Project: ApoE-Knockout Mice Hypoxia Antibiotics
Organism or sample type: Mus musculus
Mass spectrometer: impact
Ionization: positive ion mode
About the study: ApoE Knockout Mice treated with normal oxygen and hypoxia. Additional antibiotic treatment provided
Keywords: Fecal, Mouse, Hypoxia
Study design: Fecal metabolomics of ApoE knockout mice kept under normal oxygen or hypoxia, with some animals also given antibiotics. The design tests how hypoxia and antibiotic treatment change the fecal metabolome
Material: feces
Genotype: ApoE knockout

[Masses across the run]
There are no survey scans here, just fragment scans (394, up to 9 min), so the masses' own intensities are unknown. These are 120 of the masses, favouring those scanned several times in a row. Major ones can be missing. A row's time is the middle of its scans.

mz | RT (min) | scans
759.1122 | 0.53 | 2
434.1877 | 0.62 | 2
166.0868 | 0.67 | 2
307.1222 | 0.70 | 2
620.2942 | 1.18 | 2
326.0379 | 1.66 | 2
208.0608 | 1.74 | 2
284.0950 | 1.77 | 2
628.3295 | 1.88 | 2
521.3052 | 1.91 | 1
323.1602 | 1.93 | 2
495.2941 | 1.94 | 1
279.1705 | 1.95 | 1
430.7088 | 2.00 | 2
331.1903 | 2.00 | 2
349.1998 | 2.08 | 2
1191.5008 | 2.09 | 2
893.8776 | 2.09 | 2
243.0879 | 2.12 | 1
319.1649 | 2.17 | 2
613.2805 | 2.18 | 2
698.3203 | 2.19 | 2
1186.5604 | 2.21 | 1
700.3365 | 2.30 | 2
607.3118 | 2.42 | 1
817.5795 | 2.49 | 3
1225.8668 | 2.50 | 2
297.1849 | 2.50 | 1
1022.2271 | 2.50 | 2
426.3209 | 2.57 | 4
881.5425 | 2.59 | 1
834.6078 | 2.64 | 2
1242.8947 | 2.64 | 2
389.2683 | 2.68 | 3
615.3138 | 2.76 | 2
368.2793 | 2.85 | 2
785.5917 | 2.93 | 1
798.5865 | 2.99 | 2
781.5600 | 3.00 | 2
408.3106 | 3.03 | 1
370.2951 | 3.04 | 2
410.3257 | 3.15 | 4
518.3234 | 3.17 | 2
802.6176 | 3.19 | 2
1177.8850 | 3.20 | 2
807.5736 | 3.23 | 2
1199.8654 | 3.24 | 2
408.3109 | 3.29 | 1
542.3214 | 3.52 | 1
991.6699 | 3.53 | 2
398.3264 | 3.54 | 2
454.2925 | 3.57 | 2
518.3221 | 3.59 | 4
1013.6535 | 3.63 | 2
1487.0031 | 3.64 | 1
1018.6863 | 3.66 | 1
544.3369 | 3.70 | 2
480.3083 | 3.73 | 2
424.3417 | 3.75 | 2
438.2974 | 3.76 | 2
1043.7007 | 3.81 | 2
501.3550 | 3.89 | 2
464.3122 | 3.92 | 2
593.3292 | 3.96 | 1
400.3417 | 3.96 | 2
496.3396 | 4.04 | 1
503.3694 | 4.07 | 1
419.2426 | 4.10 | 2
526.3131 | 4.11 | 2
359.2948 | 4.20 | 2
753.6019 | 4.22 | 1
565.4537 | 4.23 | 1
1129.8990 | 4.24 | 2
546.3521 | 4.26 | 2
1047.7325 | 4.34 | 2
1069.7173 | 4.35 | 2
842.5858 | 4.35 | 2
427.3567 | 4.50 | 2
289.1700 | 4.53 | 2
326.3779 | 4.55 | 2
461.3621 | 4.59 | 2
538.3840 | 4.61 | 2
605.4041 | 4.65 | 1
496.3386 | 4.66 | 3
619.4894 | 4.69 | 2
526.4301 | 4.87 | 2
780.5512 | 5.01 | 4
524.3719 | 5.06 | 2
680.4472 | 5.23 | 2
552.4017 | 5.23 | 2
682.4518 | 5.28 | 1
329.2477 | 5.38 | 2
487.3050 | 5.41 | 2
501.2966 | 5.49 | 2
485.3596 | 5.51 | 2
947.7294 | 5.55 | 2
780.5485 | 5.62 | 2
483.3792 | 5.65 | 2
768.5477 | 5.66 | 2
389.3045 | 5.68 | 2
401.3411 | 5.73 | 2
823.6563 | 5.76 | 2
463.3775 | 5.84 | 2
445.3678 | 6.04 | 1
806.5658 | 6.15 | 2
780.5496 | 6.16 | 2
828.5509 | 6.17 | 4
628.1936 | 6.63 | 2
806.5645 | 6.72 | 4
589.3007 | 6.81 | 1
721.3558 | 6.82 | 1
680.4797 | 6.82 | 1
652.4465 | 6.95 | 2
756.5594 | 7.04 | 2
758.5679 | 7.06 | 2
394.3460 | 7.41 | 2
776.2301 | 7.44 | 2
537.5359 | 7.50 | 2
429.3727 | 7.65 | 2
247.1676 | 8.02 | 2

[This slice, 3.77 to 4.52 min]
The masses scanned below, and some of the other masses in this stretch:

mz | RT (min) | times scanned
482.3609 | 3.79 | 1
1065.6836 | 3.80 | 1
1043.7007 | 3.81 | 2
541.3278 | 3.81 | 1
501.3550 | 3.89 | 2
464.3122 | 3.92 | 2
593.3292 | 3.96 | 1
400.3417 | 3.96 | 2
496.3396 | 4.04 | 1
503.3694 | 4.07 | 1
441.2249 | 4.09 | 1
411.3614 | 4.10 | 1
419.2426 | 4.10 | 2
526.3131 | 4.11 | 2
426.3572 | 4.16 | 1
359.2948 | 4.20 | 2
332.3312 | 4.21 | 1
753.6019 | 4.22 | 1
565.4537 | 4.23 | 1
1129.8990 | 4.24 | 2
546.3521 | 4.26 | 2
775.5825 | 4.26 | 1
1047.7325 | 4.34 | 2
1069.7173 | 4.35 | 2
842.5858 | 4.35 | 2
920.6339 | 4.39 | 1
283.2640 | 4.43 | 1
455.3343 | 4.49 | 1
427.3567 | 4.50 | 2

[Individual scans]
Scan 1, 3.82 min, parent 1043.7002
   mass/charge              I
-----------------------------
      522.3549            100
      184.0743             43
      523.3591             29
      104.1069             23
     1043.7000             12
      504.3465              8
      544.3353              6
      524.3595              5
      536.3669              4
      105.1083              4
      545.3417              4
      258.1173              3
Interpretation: The ion is C52H105N2O14P2+. Some main peaks are unassigned, so the spectrum may be mixed.

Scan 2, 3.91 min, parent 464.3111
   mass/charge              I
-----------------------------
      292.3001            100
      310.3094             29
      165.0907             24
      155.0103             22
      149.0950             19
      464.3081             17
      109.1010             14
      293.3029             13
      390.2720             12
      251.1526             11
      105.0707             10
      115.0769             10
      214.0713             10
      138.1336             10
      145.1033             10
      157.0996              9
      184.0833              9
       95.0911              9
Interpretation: A weak lead: LPE O-18:2, C23H46NO6P, [M+H]+.
Assigned peaks:
- 105.0707: C8H9+
- 109.1010: C8H13+
- 155.0103: C3H8O5P+
- 165.0907: C10H13O2+
- 251.1526: C14H21NO3+•
- 292.3001: C20H38N+
- 310.3094: C20H40NO+

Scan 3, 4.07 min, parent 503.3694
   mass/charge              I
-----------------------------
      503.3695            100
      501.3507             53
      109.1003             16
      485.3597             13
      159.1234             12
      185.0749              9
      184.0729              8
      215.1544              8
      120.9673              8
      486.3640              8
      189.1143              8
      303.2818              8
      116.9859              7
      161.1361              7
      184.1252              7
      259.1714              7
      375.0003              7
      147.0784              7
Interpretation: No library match. No confident formula. Losses from the precursor: H2O to 485.3597. Small ions: 159.1234 C6H15N4O+.

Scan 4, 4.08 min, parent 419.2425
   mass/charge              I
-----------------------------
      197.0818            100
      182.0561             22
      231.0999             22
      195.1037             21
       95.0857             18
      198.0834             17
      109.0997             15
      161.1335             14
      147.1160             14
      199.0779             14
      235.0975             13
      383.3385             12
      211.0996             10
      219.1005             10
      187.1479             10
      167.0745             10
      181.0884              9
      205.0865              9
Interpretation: The ion is C24H35O6+. A better scan would help confirm this.
Assigned peaks:
- 95.0857: C7H11+
- 147.1160: C11H15+
- 161.1335: C12H17+
- 187.1479: C14H19+
- 197.0818: C10H13O4+
- 205.0865: C12H13O3+
- 219.1005: C13H15O3+
- 235.0975: C13H15O4+

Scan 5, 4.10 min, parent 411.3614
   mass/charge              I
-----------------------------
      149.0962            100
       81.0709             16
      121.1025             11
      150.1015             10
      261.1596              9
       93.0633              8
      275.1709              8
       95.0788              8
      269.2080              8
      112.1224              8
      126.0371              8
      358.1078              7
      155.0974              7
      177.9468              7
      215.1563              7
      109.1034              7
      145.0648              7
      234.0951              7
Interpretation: Tentative composition C29H47O+.
Assigned peaks:
- 81.0709: C6H9+
- 121.1025: C9H13+
- 145.0648: C10H9O+
- 149.0962: C10H13O+

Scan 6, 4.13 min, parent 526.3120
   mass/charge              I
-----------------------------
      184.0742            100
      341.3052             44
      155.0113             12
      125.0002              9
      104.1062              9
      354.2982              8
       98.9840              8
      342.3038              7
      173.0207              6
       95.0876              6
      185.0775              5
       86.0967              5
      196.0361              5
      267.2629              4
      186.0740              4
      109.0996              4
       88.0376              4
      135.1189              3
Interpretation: A weak lead: LPS 18:0, C24H48NO9P, [M+H]+.
Assigned peaks:
- 86.0967: C5H12N+
- 98.9840: H4O4P+
- 104.1062: C5H14NO+
- 125.0002: C2H6O4P+
- 155.0113: C3H8O5P+
- 173.0207: C3H10O6P+
- 184.0742: C5H15NO4P+
- 196.0361: C5H11NO5P+
- 341.3052: C21H41O3+

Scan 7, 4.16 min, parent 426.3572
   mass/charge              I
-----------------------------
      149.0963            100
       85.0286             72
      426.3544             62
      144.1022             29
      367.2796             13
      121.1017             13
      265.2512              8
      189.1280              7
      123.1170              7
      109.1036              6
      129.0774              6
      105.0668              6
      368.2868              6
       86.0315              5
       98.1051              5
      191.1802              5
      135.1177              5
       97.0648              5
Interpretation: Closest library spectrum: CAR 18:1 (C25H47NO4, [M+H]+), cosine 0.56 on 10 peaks; too weak to name it. Ranked ion formulas (unconfirmed): C25H48NO4+ 0.67. If right, neutral C25H47NO4, [M+H]+. Under C25H48NO4+: fragments: 265.2512 C18H33O+, 191.1802 C14H23+, 189.1280 C13H17O+, 149.0963 C10H13O+, 144.1022 C7H14NO2+, 135.1177 C10H15+, 123.1170 C9H15+, 121.1017 C9H13+, 97.0648 C6H9O+, 85.0286 C4H5O2+.

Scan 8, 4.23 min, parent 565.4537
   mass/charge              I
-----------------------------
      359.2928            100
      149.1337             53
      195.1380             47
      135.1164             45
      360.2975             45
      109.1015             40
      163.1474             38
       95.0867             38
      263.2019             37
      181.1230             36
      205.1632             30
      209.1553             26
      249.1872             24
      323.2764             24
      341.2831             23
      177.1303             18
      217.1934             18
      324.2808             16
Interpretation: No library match. No confident formula. Small ions: 149.1337 C11H17+, 135.1164 C10H15+, 109.1015 C8H13+, 95.0867 C7H11+.

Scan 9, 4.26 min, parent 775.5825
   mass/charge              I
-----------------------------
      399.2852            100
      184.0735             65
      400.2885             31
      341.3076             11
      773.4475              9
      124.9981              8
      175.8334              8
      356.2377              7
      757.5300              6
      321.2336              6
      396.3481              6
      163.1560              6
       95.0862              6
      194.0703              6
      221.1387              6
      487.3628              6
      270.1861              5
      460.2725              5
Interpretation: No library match. No confident formula. Small ions: 163.1560 C6H19N4O+, 95.0862 C7H11+.

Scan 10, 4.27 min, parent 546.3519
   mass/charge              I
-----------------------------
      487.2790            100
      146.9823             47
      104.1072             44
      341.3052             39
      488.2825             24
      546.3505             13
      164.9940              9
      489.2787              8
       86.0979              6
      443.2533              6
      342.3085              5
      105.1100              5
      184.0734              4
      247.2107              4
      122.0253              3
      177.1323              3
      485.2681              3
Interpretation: [M+Na]+ of C26H54NO7P. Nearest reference: LPC 18:0; the fit is partial.
Assigned peaks:
- 104.1072: C5H14NO+
- 146.9823: C2H5NaO4P+
- 341.3052: C21H41O3+
- 443.2533: C21H41NaO6P+
- 487.2790: C23H45NaO7P+ loss of C3H9N
- 546.3505: precursor

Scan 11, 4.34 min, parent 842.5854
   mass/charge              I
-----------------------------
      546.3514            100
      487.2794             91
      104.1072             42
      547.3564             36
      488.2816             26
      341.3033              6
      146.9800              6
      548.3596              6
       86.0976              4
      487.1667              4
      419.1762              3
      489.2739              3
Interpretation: Tentative composition C46H85NO10P+. A better scan would help confirm this.

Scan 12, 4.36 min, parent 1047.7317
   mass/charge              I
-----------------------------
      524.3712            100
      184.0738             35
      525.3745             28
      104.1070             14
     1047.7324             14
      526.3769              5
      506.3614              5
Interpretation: Appears at about the same time as scan 10, and the two masses fit one molecule, C26H54NO7P, as [M+Na]+ there and [2M+H]+ here. The ion is then C52H109N2O14P2+.

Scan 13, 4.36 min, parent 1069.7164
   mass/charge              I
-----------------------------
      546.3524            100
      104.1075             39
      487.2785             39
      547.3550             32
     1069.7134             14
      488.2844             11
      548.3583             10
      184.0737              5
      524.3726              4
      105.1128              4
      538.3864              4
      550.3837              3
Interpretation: The ion is C52H108N2NaO14P2+. Some main peaks are unassigned, so the spectrum may be mixed.

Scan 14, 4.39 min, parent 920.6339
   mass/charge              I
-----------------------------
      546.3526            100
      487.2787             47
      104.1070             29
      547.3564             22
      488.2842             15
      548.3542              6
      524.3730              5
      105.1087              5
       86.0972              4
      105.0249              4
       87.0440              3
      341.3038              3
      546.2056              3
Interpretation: Tentative composition C52H91NO10P+. A better scan would help confirm this.
Assigned peaks:
- 86.0972: C5H12N+
- 104.1070: C5H14NO+

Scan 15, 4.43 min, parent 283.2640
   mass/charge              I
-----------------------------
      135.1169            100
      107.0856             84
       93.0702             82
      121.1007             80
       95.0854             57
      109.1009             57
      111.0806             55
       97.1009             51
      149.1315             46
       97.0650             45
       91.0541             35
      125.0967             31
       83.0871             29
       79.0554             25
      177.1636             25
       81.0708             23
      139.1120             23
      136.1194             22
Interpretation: Likely formula C18H34O2 ([M+H]+, ion C18H35O2+).
Assigned peaks:
- 79.0554: C6H7+
- 81.0708: C6H9+
- 91.0541: C7H7+
- 93.0702: C7H9+
- 95.0854: C7H11+
- 97.0650: C6H9O+
- 97.1009: C7H13+
- 107.0856: C8H11+
- 109.1009: C8H13+
- 111.0806: C7H11O+
- 121.1007: C9H13+
- 125.0967: C8H13O+
- 135.1169: C10H15+
- 139.1120: C9H15O+

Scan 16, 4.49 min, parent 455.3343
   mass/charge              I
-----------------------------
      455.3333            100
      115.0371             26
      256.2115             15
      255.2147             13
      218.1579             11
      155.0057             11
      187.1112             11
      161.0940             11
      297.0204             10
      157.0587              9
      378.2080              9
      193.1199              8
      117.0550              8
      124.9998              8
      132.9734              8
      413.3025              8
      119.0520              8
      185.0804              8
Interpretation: Tentative composition C24H48NaO6+. A better scan would help confirm this.

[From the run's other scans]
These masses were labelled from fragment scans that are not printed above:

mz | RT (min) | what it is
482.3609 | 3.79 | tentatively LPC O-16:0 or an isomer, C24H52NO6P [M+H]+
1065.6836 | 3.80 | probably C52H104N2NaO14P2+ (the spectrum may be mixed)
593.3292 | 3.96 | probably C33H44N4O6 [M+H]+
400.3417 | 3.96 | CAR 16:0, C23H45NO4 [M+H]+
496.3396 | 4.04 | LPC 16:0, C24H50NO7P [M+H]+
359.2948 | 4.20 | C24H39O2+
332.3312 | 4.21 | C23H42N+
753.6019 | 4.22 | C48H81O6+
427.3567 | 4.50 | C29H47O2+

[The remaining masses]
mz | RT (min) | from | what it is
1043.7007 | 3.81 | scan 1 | probably C52H105N2O14P2+ (the spectrum may be mixed)
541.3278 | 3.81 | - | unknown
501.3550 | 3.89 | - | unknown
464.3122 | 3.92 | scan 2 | tentatively LPE O-18:2, C23H46NO6P [M+H]+
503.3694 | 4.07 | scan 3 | unknown
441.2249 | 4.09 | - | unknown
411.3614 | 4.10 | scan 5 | tentatively C29H47O+
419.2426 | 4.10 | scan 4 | probably C24H35O6+
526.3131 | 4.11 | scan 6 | tentatively LPS 18:0, C24H48NO9P [M+H]+
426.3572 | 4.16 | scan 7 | unknown
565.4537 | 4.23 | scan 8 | unknown
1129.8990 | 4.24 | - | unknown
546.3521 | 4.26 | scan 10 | tentatively LPC 18:0 or an isomer, C26H54NO7P [M+Na]+
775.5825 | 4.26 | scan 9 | unknown
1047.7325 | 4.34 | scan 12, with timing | probably [2M+H]+ of the molecule that gives 546.3521 (tentatively LPC 18:0 or an isomer)
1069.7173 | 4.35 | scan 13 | probably C52H108N2NaO14P2+ (the spectrum may be mixed)
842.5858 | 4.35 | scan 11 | tentatively C46H85NO10P+
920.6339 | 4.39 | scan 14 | tentatively C52H91NO10P+
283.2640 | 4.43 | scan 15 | probably C18H34O2 [M+H]+
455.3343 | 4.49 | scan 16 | tentatively C24H48NaO6+

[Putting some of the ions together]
- At 4.26 min, 2 masses probably come from one molecule, tentatively LPC 18:0 or an isomer (C26H54NO7P): 546.3521 [M+Na]+ and 1047.7325 [2M+H]+.